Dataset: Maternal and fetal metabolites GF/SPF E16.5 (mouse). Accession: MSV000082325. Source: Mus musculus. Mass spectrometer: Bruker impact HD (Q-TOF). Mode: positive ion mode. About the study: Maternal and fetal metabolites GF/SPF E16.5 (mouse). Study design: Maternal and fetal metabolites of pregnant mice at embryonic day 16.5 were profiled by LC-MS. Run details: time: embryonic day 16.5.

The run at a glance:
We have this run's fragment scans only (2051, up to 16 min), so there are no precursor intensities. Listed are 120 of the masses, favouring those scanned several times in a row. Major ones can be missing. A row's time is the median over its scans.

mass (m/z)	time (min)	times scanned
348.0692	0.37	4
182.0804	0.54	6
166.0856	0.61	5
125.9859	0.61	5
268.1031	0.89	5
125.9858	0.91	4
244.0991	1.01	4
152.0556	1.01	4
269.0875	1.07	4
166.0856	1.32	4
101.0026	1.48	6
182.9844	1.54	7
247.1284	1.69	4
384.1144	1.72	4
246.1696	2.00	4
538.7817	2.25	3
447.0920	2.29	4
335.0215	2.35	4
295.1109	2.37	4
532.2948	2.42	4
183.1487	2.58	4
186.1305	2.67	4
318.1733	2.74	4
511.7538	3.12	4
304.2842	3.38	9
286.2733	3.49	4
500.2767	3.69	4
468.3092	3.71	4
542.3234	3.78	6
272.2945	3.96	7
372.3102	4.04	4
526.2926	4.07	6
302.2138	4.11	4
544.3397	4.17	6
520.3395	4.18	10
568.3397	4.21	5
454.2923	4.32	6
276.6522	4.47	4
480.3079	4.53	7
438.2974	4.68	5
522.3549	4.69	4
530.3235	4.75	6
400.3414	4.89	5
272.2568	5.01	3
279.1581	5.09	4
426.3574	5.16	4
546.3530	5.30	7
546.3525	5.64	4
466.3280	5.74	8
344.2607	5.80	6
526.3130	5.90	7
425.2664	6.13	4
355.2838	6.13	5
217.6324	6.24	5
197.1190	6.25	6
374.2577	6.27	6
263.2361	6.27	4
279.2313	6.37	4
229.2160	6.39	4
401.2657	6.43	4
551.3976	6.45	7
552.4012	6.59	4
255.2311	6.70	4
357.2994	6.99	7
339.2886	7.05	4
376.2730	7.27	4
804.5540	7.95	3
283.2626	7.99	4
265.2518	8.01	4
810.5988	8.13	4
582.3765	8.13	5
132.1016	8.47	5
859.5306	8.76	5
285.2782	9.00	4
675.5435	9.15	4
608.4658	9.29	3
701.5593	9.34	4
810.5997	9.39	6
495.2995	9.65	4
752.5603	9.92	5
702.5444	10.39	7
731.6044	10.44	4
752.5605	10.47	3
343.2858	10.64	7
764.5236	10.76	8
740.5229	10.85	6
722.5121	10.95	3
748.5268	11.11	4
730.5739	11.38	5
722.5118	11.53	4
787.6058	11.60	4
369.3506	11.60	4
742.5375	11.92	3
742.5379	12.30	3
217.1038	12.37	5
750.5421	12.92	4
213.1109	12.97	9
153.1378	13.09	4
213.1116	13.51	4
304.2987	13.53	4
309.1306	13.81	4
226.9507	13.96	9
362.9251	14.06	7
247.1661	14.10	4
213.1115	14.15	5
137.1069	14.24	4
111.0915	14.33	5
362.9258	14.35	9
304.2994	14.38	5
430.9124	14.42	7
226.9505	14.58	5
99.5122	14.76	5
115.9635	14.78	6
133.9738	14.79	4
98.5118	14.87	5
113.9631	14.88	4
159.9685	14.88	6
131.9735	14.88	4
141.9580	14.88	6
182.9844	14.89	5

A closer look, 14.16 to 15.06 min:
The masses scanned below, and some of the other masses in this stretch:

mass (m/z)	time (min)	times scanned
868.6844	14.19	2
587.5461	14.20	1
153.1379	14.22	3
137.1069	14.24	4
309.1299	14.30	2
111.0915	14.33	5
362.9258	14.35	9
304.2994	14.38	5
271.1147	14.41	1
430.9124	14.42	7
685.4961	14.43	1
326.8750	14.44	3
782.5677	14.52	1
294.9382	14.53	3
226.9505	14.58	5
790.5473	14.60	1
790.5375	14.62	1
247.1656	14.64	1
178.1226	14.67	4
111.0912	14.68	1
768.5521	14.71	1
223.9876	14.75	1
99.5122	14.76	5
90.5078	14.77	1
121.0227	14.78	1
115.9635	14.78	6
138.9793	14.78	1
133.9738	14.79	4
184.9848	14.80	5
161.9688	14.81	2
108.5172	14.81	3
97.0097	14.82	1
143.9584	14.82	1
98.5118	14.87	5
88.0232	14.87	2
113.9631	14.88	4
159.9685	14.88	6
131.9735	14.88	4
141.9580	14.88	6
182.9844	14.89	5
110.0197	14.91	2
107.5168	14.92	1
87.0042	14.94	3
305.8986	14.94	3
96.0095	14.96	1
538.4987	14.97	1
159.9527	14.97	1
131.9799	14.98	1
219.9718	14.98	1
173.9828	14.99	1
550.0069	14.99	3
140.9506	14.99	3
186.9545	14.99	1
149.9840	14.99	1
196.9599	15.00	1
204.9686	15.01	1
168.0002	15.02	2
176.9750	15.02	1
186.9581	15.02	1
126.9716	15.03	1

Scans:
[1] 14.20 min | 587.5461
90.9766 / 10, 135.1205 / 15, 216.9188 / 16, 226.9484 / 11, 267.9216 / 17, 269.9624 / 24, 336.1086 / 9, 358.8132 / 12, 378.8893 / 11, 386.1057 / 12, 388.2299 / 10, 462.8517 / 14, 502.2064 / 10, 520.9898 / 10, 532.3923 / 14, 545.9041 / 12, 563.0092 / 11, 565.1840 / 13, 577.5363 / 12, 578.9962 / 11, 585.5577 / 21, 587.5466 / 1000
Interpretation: The ion is C36H72N2NaO2+. Another ion of the same compound would help confirm this.

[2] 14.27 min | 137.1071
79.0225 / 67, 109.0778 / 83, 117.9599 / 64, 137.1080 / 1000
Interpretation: Likely formula C8H12N2 ([M+H]+, ion C8H13N2+).

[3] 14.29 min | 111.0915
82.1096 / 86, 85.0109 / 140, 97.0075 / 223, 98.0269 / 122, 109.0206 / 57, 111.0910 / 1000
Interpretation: Best ion formula, uncertain: C6H11N2+.

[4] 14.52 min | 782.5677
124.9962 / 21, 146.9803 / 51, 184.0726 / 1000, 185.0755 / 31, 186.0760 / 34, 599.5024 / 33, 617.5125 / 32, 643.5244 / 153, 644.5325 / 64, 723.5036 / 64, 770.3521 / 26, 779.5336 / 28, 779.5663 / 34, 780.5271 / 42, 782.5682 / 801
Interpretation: The ion is C42H82NNaO8P+. (p = 0.97).
Peaks:
146.9803 C2H5NaO4P+
782.5682 precursor

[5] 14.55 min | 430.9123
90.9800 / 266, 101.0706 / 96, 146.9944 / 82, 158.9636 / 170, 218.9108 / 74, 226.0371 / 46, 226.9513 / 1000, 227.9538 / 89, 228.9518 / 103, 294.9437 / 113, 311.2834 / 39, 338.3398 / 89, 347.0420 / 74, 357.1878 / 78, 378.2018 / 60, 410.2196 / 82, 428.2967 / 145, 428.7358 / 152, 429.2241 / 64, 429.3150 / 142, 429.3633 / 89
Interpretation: Likely salt cluster ion. (p = 0.80)

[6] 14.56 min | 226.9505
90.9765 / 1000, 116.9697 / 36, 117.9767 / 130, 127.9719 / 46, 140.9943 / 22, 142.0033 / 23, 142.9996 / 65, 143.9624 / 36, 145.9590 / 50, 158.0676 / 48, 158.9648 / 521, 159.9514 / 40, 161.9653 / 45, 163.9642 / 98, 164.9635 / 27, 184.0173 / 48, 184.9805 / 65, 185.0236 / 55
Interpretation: Likely salt cluster ion. (p = 0.80)

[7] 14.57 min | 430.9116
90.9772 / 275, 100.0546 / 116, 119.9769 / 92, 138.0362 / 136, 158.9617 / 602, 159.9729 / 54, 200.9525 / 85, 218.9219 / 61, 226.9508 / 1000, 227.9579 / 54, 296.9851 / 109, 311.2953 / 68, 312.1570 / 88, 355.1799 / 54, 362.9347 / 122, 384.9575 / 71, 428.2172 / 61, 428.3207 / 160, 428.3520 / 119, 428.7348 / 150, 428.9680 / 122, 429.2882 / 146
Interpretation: Likely salt cluster ion. A better scan would help confirm this. (p = 0.78)

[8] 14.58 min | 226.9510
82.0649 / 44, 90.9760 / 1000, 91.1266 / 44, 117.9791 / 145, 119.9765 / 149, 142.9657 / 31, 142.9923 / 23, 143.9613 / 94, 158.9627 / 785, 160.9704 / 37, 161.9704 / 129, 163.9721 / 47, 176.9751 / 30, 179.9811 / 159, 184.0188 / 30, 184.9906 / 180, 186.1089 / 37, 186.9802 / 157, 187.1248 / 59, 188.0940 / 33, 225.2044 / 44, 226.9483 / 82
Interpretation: Likely salt cluster ion. (p = 0.80)

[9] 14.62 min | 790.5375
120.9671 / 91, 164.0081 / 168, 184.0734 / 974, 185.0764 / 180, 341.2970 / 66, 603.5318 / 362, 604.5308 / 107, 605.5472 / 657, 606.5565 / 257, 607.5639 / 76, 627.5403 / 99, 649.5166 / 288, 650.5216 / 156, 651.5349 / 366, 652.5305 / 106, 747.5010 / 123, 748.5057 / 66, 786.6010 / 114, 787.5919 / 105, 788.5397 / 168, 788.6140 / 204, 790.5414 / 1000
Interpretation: Formula only (level 4): ion C45H77NO8P+; adduct uncertain.
Peaks:
120.9671 C2H2O4P+
184.0734 C5H15NO4P+
603.5318 C39H71O4+
604.5308 C38H70NO4+
605.5472 C39H73O4+
606.5565 C42H72NO+
649.5166 C43H69O4+
651.5349 C43H71O4+
652.5305 C42H70NO4+
790.5414 precursor

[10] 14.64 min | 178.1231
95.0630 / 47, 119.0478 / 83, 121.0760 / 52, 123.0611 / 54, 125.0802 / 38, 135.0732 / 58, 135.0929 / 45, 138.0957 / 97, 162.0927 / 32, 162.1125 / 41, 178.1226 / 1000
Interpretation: Best ion formula, uncertain: C11H16NO+. A better scan would help confirm this.

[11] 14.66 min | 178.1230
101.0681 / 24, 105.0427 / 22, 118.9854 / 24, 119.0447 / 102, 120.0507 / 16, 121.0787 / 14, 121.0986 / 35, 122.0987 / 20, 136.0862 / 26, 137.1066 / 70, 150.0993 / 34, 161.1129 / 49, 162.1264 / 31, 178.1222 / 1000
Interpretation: The ion is C11H16NO+. A better scan would help confirm this.

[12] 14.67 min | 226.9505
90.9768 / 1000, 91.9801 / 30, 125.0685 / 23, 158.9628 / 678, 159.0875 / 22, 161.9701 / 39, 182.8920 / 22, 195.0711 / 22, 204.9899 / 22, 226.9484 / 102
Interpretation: Likely salt cluster ion. A better scan would help confirm this. (p = 0.78)

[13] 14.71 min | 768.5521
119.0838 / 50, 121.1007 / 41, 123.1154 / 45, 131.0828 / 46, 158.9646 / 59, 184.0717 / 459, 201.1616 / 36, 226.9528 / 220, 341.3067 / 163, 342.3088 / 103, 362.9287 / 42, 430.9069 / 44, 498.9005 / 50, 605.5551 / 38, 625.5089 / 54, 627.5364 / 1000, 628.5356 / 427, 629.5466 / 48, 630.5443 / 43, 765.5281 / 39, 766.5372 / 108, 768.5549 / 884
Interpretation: The ion is C43H79NO8P+. (p = 0.97). Likely class: Glycerophospholipids.
Peaks:
119.0838 C9H11+
121.1007 C9H13+
123.1154 C9H15+
184.0717 C5H15NO4P+
341.3067 C24H39N+•
627.5364 C41H71O4+
628.5356 C37H75NO4P+
629.5466 C41H73O4+
630.5443 C40H72NO4+
768.5549 precursor

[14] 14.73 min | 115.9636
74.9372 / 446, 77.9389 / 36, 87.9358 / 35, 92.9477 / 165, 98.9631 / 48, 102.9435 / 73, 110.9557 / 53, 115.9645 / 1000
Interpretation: Likely inorganic or metal-containing ion. (p = 0.80)

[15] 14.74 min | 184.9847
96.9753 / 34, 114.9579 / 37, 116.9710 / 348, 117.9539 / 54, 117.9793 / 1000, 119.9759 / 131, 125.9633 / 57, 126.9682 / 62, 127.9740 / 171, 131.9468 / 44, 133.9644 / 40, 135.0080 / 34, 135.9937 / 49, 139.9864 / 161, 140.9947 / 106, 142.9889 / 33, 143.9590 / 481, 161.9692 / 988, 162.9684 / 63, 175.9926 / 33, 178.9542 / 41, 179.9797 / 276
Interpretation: Likely inorganic or metal-containing ion. (p = 0.80)

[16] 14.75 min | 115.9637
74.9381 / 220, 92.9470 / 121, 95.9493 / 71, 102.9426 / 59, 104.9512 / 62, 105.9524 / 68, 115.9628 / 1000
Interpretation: Likely inorganic or metal-containing ion. A better scan would help confirm this. (p = 0.78)

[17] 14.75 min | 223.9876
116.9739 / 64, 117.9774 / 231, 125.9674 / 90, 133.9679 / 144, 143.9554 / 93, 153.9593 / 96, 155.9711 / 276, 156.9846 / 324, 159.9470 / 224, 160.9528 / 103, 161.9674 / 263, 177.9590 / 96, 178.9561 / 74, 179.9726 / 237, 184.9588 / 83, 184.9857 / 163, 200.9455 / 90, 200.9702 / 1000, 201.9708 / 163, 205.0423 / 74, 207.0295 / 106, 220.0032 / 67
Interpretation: Likely inorganic or metal-containing ion. (p = 0.80)

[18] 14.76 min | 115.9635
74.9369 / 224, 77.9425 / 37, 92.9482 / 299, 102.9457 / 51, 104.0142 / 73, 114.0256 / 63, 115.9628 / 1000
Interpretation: Likely inorganic or metal-containing ion. A better scan would help confirm this. (p = 0.73)

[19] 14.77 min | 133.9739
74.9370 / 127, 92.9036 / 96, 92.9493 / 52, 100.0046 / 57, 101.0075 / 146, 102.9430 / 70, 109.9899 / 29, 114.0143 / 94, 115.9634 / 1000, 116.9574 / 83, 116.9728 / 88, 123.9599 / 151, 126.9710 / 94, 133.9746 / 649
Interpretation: Likely inorganic or metal-containing ion. (p = 0.80)

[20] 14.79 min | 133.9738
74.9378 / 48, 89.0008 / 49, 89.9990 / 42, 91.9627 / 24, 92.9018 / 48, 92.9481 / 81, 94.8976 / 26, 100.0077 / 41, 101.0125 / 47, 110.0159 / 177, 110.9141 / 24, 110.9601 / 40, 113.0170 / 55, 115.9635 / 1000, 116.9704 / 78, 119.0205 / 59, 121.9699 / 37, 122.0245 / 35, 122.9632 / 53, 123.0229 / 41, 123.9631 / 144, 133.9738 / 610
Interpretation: Likely inorganic or metal-containing ion. (p = 0.80)

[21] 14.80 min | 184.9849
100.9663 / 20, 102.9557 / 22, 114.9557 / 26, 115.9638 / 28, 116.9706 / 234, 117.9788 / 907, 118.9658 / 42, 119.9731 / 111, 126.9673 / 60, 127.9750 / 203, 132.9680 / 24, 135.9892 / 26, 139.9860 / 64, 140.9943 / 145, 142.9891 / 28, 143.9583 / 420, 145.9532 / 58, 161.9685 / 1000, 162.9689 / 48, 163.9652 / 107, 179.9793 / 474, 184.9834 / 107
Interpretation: Likely inorganic or metal-containing ion. (p = 0.80)

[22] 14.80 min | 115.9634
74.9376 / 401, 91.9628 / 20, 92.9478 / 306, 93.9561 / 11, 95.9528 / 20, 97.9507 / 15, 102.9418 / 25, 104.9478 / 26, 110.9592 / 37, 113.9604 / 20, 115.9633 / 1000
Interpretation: Likely inorganic or metal-containing ion. (p = 0.80)

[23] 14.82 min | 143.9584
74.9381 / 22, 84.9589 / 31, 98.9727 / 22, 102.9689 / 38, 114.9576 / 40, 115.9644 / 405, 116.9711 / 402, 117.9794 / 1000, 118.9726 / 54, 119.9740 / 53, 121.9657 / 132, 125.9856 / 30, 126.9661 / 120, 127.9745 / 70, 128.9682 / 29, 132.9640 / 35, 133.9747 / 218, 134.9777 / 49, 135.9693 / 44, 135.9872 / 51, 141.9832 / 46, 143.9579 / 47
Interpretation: Likely inorganic or metal-containing ion. (p = 0.80)

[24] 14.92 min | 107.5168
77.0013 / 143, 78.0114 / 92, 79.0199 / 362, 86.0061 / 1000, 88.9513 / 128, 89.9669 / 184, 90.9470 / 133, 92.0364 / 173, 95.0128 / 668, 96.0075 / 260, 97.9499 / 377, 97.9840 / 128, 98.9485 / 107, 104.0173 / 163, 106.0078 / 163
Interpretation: Not annotated.

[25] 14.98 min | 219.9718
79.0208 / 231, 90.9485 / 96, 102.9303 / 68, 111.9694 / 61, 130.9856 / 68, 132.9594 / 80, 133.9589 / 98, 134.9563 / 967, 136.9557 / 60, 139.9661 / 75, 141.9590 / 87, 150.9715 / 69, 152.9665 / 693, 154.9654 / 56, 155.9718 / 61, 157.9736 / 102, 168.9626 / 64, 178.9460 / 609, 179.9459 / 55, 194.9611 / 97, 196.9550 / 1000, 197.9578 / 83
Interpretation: Reads as iron adduct ion (FeC5H10NO3S+). (p = 0.83)

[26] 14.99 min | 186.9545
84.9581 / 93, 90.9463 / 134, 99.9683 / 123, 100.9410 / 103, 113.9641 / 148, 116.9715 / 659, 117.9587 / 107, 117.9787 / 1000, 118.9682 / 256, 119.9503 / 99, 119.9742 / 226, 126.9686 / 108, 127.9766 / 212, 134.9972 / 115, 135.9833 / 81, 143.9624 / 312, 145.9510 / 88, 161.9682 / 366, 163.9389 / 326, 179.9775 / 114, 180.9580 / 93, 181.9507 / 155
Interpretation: Likely inorganic or metal-containing ion. (p = 0.80)

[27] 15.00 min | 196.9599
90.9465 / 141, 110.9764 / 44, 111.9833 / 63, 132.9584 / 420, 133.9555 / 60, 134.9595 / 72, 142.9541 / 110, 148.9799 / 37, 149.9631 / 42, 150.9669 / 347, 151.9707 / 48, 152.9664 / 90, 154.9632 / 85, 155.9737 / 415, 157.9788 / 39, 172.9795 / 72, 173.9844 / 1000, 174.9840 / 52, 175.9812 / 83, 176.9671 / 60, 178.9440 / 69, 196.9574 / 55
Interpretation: Likely inorganic or metal-containing ion. (p = 0.80)

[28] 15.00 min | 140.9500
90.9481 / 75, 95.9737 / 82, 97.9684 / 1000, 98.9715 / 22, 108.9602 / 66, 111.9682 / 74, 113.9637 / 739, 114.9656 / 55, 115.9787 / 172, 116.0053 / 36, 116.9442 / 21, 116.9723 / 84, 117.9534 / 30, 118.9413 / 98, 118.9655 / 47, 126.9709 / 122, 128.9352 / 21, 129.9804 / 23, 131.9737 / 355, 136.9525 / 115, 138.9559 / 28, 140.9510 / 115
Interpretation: Likely inorganic or metal-containing ion. (p = 0.80)

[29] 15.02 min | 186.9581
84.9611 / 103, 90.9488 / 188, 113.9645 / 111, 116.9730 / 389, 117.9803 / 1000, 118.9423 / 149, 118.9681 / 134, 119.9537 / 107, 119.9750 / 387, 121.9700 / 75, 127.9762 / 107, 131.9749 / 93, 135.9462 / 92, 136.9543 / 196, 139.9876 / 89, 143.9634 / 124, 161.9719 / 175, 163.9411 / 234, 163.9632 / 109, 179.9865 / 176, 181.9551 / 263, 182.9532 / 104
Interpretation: Likely inorganic or metal-containing ion. (p = 0.80)

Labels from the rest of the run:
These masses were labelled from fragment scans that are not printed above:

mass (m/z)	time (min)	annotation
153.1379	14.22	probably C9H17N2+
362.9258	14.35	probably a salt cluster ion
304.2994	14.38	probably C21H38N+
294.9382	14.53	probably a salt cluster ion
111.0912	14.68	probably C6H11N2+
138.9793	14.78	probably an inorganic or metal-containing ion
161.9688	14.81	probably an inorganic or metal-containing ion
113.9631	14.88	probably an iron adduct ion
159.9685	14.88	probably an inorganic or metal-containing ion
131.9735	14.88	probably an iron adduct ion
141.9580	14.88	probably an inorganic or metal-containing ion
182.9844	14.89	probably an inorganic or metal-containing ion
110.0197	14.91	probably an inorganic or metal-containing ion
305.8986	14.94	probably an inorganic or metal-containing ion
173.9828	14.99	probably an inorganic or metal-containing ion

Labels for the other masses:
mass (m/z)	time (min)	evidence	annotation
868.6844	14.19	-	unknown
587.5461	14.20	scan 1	probably C36H72N2NaO2+
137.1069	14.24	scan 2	probably C8H12N2 [M+H]+
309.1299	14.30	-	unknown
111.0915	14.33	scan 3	tentatively C6H11N2+
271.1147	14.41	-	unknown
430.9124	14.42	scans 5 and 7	probably a salt cluster ion
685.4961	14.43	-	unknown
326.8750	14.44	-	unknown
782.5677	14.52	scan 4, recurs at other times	C42H82NNaO8P+ (perhaps background, or a peak's tail)
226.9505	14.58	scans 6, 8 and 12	probably a salt cluster ion
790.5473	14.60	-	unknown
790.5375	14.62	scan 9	C45H77NO8P+
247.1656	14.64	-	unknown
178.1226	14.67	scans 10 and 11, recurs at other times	tentatively C11H16NO+ (perhaps background, or a peak's tail)
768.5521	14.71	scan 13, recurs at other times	C43H79NO8P+ (perhaps background, or a peak's tail)
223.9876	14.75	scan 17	probably an inorganic or metal-containing ion
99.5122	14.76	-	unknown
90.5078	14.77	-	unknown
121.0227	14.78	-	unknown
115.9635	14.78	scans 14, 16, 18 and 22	probably an inorganic or metal-containing ion
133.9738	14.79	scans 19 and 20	probably an inorganic or metal-containing ion
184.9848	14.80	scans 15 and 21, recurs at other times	probably an inorganic or metal-containing ion (perhaps background, or a peak's tail)
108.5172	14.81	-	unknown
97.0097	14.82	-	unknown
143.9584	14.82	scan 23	probably an inorganic or metal-containing ion
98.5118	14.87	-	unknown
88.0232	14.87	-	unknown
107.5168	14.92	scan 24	unknown
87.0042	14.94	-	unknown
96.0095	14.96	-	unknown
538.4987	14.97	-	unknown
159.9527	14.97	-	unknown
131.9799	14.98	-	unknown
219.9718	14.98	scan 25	probably an iron adduct ion
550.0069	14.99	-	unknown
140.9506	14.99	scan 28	probably an inorganic or metal-containing ion
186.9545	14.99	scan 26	probably an inorganic or metal-containing ion
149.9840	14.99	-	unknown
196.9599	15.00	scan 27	probably an inorganic or metal-containing ion
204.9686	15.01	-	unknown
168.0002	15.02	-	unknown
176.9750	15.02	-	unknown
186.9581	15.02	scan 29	probably an inorganic or metal-containing ion
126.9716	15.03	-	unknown